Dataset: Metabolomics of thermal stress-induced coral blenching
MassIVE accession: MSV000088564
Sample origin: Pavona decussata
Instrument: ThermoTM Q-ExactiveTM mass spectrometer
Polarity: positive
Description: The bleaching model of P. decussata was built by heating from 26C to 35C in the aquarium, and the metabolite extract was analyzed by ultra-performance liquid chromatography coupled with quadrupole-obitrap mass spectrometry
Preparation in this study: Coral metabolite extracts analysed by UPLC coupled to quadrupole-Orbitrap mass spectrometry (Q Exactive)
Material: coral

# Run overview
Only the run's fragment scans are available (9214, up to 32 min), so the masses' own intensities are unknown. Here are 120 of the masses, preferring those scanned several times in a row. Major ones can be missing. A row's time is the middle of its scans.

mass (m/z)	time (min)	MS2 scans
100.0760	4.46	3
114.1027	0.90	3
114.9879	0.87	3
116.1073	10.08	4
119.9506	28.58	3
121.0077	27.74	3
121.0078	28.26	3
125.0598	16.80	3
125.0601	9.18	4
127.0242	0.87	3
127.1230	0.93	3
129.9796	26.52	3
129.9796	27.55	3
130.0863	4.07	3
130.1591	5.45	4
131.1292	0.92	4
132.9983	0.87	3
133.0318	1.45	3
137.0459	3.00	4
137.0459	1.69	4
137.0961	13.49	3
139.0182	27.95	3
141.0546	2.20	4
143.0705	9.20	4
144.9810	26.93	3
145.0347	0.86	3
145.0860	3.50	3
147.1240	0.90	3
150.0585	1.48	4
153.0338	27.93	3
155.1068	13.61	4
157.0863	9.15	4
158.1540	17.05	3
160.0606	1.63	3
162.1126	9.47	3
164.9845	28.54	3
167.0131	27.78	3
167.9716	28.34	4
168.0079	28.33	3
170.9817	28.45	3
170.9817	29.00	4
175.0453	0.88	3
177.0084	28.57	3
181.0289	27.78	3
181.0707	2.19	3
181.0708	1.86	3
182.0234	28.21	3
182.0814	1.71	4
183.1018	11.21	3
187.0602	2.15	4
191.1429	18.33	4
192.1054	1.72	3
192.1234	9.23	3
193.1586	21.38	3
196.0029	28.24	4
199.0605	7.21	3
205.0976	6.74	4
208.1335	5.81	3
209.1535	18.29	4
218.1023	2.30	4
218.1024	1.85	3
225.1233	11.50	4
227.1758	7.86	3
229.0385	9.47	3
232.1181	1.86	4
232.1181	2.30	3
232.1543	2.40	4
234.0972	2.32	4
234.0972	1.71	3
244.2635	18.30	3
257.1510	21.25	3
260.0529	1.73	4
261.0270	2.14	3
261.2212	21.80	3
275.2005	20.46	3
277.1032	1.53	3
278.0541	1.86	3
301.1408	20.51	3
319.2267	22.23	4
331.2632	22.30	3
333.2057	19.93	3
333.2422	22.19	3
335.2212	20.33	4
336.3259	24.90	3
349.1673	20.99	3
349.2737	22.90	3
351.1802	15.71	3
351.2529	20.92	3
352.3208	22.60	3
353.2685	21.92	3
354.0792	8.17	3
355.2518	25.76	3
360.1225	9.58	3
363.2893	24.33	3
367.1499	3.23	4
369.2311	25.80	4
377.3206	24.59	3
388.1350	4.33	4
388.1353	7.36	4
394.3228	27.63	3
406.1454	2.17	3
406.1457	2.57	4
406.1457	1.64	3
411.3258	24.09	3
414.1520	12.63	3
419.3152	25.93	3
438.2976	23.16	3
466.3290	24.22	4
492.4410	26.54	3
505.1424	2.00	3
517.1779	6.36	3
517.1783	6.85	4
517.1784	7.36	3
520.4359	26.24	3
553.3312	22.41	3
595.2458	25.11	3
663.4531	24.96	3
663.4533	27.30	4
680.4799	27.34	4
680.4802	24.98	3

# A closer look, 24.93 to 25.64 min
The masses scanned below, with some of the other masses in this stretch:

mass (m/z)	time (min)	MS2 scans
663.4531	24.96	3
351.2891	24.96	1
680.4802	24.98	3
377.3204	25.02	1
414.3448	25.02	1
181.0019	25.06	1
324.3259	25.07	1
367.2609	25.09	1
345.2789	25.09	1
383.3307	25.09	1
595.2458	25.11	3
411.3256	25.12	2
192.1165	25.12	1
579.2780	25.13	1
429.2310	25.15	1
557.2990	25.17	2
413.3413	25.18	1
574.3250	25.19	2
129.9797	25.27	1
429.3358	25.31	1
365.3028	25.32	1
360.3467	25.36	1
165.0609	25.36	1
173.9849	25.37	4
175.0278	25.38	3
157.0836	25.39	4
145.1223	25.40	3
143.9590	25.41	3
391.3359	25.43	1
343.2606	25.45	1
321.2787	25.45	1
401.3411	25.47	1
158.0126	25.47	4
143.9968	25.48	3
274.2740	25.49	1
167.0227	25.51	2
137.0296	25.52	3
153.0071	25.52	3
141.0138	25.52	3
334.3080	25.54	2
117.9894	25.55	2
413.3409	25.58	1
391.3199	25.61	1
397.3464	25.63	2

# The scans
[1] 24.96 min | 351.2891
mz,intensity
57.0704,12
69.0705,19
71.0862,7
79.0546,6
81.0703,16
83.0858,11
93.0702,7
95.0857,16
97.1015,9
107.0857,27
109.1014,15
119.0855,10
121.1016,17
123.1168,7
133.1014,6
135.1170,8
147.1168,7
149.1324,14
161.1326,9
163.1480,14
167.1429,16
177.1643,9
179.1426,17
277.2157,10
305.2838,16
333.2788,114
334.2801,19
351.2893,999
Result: Tentatively 3,4-Dimethyl-5-pentyl-2-furanundecanoic acid, CCCCCc1oc(CCCCCCCCCCC(=O)O)c(C)c1C or a related isomer (C22H38O3, [M+H]+).
Peak assignments:
- 57.0704 C4H9+
- 69.0705 C5H9+
- 71.0862 C5H11+
- 79.0546 C6H7+
- 81.0703 C6H9+
- 83.0858 C6H11+
- 93.0702 C7H9+
- 95.0857 C7H11+
- 97.1015 C7H13+
- 107.0857 C8H11+
- 109.1014 C8H13+
- 119.0855 C9H11+
- 121.1016 C9H13+
- 123.1168 C9H15+
- 133.1014 C10H13+
- 135.1170 C10H15+
- 147.1168 C11H15+
- 149.1324 C11H17+
- 161.1326 C12H17+
- 163.1480 C12H19+
- 167.1429 C11H19O+
- 177.1643 C13H21+
- 179.1426 C12H19O+
- 277.2157 C18H29O2+
- 305.2838 C21H37O+
- 333.2788 C22H37O2+
- 351.2893 precursor

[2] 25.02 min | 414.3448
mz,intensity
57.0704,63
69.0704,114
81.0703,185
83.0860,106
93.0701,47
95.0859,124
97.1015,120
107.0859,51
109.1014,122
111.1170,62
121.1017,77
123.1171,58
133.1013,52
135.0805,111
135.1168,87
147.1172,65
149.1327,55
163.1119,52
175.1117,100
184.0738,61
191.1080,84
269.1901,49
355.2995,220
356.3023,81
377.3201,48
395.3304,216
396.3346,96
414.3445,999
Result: Tentative composition C28H45O2+. What was isolated is the M+1 isotope of that ion.

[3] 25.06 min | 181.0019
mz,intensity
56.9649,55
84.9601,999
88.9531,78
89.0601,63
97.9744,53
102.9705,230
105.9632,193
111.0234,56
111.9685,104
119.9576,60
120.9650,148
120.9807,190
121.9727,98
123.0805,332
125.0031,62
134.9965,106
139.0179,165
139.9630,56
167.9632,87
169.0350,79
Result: Probably not a sample metabolite as such: calcium adduct ion, CaC4H8NO3Na+.

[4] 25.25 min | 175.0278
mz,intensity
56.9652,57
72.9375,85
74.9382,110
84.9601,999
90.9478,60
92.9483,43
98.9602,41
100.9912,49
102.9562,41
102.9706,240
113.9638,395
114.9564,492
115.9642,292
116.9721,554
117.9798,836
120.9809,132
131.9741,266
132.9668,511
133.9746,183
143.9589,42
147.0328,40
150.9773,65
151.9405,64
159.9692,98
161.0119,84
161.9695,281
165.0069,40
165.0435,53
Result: Likely inorganic or metal-containing ion.

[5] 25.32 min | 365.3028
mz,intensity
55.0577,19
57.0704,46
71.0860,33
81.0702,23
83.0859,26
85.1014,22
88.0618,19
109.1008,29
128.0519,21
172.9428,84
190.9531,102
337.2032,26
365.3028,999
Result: Composition C21H42NaO3+; not identified further. Another ion of the same compound would help confirm this.

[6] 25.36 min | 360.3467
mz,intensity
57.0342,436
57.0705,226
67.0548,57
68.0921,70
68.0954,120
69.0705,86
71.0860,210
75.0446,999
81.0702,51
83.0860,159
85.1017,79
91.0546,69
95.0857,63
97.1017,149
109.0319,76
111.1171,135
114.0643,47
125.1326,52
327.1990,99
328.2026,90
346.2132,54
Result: A weak lead: MG O-18:1, C21H42O3, [M+NH4]+.
Peak assignments:
- 57.0342 C3H5O+
- 57.0705 C4H9+
- 67.0548 C5H7+
- 69.0705 C5H9+
- 71.0860 C5H11+
- 75.0446 C3H7O2+
- 81.0702 C6H9+
- 83.0860 C6H11+
- 85.1017 C6H13+
- 91.0546 C7H7+
- 95.0857 C7H11+
- 97.1017 C7H13+
- 111.1171 C8H15+
- 125.1326 C9H17+

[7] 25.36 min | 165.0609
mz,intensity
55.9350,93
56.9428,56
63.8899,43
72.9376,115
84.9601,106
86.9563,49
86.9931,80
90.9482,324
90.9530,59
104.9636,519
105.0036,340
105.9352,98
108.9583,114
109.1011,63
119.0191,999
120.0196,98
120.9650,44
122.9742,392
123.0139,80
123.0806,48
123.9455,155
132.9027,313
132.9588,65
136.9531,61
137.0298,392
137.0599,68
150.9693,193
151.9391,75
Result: Precursor loses C2H4 to 137.0298, C2H6O to 119.0191.

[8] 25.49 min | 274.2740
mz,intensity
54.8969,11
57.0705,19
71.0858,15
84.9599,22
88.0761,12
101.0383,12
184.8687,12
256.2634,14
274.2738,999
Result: Composition C16H36NO2+; not identified further.
Peak assignments:
- 57.0705 C4H9+
- 71.0858 C5H11+
- 88.0761 C4H10NO+
- 256.2634 C16H34NO+
- 274.2738 precursor

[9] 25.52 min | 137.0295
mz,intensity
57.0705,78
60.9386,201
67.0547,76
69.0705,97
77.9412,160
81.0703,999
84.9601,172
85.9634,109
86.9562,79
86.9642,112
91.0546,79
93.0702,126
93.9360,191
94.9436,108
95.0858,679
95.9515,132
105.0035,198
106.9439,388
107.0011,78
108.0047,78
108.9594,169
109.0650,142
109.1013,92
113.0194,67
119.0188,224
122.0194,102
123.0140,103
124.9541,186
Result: Precursor loses H2O to 119.0188, CH4O to 105.0035. Low-mass fragments fit 91.0546 C7H7+.

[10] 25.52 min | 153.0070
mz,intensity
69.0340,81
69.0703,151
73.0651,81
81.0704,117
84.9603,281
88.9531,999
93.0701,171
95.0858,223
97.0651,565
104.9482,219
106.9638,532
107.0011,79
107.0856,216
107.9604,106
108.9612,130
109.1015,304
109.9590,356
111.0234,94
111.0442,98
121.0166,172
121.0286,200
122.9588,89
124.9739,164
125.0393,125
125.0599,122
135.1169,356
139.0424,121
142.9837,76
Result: No annotation.

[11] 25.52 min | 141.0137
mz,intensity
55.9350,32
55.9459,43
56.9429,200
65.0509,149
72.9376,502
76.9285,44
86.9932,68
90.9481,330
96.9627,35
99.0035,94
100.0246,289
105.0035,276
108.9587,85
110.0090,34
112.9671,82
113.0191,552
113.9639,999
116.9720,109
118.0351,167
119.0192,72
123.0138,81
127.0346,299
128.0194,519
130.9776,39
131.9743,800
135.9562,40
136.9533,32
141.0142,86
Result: Likely inorganic or metal-containing ion.

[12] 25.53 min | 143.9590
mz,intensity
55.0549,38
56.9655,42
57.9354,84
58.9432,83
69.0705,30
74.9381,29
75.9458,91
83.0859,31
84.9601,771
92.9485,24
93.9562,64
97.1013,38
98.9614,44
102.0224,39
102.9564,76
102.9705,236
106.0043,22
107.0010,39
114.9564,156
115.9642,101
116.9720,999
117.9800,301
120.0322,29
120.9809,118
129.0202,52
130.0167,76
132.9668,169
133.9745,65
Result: Likely inorganic or metal-containing ion.

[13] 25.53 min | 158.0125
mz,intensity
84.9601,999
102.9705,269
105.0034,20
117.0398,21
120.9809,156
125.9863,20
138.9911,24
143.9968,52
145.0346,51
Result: Probably not a sample metabolite as such: calcium adduct ion, CaC4H8NO3+.

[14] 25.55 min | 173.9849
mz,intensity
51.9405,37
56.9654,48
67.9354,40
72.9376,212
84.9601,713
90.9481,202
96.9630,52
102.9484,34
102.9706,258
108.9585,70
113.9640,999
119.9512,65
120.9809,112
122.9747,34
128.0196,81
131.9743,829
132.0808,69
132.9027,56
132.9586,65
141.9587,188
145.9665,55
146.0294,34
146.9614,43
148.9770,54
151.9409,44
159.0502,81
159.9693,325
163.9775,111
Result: Likely inorganic or metal-containing ion.

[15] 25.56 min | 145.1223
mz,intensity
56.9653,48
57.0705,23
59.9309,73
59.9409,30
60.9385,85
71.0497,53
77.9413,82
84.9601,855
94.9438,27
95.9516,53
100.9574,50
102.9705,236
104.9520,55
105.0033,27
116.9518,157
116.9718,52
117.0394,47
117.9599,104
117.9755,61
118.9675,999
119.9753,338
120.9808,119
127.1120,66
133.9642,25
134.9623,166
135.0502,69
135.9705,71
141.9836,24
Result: Ion C8H17O2+, likely [M+H]+ of C8H16O2; structure open. Some main peaks are unassigned, so the spectrum may be mixed.

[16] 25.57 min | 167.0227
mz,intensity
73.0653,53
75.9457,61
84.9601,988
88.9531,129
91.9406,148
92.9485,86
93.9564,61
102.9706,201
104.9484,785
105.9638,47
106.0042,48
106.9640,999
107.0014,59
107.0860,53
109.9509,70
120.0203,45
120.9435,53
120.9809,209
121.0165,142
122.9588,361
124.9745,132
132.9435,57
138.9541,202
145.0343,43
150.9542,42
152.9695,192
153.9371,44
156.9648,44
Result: Likely inorganic or metal-containing ion.

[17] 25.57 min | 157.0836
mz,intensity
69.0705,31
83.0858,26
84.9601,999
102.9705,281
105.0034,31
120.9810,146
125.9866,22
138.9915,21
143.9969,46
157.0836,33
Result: Composition C6H14NaO3+; not identified further. Another ion of the same compound would help confirm this. Some main peaks are unassigned, so the spectrum may be mixed.

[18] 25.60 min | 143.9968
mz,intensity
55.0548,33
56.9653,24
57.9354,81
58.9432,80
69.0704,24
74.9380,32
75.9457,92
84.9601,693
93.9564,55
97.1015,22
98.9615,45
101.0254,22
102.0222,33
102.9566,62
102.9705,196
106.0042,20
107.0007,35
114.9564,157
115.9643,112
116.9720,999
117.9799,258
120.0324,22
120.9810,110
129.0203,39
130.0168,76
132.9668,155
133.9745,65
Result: Likely inorganic or metal-containing ion.

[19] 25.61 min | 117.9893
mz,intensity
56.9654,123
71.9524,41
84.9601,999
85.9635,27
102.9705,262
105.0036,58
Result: Likely inorganic or metal-containing ion.

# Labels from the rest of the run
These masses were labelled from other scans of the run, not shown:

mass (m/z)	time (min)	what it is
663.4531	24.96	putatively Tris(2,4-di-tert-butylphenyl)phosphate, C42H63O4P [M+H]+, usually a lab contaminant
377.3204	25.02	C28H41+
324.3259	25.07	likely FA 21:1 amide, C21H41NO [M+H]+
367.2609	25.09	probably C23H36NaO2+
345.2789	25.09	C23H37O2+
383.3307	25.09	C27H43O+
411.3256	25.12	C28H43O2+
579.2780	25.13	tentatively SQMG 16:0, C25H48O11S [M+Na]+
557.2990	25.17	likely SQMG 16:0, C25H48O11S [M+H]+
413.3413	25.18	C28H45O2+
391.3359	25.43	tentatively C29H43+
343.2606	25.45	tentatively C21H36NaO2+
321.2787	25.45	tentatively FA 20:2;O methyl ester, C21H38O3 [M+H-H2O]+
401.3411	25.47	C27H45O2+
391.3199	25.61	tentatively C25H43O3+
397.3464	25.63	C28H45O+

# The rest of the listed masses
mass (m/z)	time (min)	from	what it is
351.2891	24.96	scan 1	tentatively 3,4-Dimethyl-5-pentyl-2-furanundecanoic acid or an isomer, C22H38O3 [M+H]+
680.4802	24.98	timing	probably [M+NH4]+ of the molecule that gives 663.4531 (putatively Tris(2,4-di-tert-butylphenyl)phosphate), usually a lab contaminant
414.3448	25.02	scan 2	perhaps an isotope peak of C28H45O2+
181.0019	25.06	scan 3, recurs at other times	probably a calcium adduct ion (perhaps background, or a peak's tail)
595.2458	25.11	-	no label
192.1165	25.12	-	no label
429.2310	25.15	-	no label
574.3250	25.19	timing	probably [M+NH4]+ of the molecule that gives 557.2990 (likely SQMG 16:0)
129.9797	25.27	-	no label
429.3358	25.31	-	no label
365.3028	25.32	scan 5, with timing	probably [M+Na]+ of the molecule that gives 360.3467 (tentatively MG O-18:1)
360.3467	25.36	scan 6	tentatively MG O-18:1, C21H42O3 [M+NH4]+
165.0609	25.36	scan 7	no label
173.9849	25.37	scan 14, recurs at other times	probably an inorganic or metal-containing ion (perhaps background, or a peak's tail)
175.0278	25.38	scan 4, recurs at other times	probably an inorganic or metal-containing ion (perhaps background, or a peak's tail)
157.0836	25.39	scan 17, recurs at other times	probably C6H14NaO3+ (the spectrum may be mixed) (perhaps background, or a peak's tail)
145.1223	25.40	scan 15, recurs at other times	probably C8H16O2 [M+H]+ (the spectrum may be mixed) (perhaps background, or a peak's tail)
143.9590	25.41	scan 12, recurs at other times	probably an inorganic or metal-containing ion (perhaps background, or a peak's tail)
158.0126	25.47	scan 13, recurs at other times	probably a calcium adduct ion (perhaps background, or a peak's tail)
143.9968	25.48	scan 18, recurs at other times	probably an inorganic or metal-containing ion (perhaps background, or a peak's tail)
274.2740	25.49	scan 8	C16H36NO2+
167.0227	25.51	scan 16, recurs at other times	probably an inorganic or metal-containing ion (perhaps background, or a peak's tail)
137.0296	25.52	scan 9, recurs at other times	no label (perhaps background, or a peak's tail)
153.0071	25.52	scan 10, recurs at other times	no label (perhaps background, or a peak's tail)
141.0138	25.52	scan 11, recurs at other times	probably an inorganic or metal-containing ion (perhaps background, or a peak's tail)
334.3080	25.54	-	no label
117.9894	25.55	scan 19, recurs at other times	probably an inorganic or metal-containing ion (perhaps background, or a peak's tail)
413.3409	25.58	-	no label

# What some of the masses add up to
- At 24.96 min, 2 masses probably come from one molecule, putatively Tris(2,4-di-tert-butylphenyl)phosphate (C42H63O4P), usually a lab contaminant: 663.4531 [M+H]+ and 680.4802 [M+NH4]+.
- At 25.17 min, 2 masses probably come from one molecule, likely SQMG 16:0 (C25H48O11S): 557.2990 [M+H]+ and 574.3250 [M+NH4]+.
- At 25.36 min, 2 masses probably come from one molecule, tentatively MG O-18:1 (C21H42O3): 360.3467 [M+NH4]+ and 365.3028 [M+Na]+.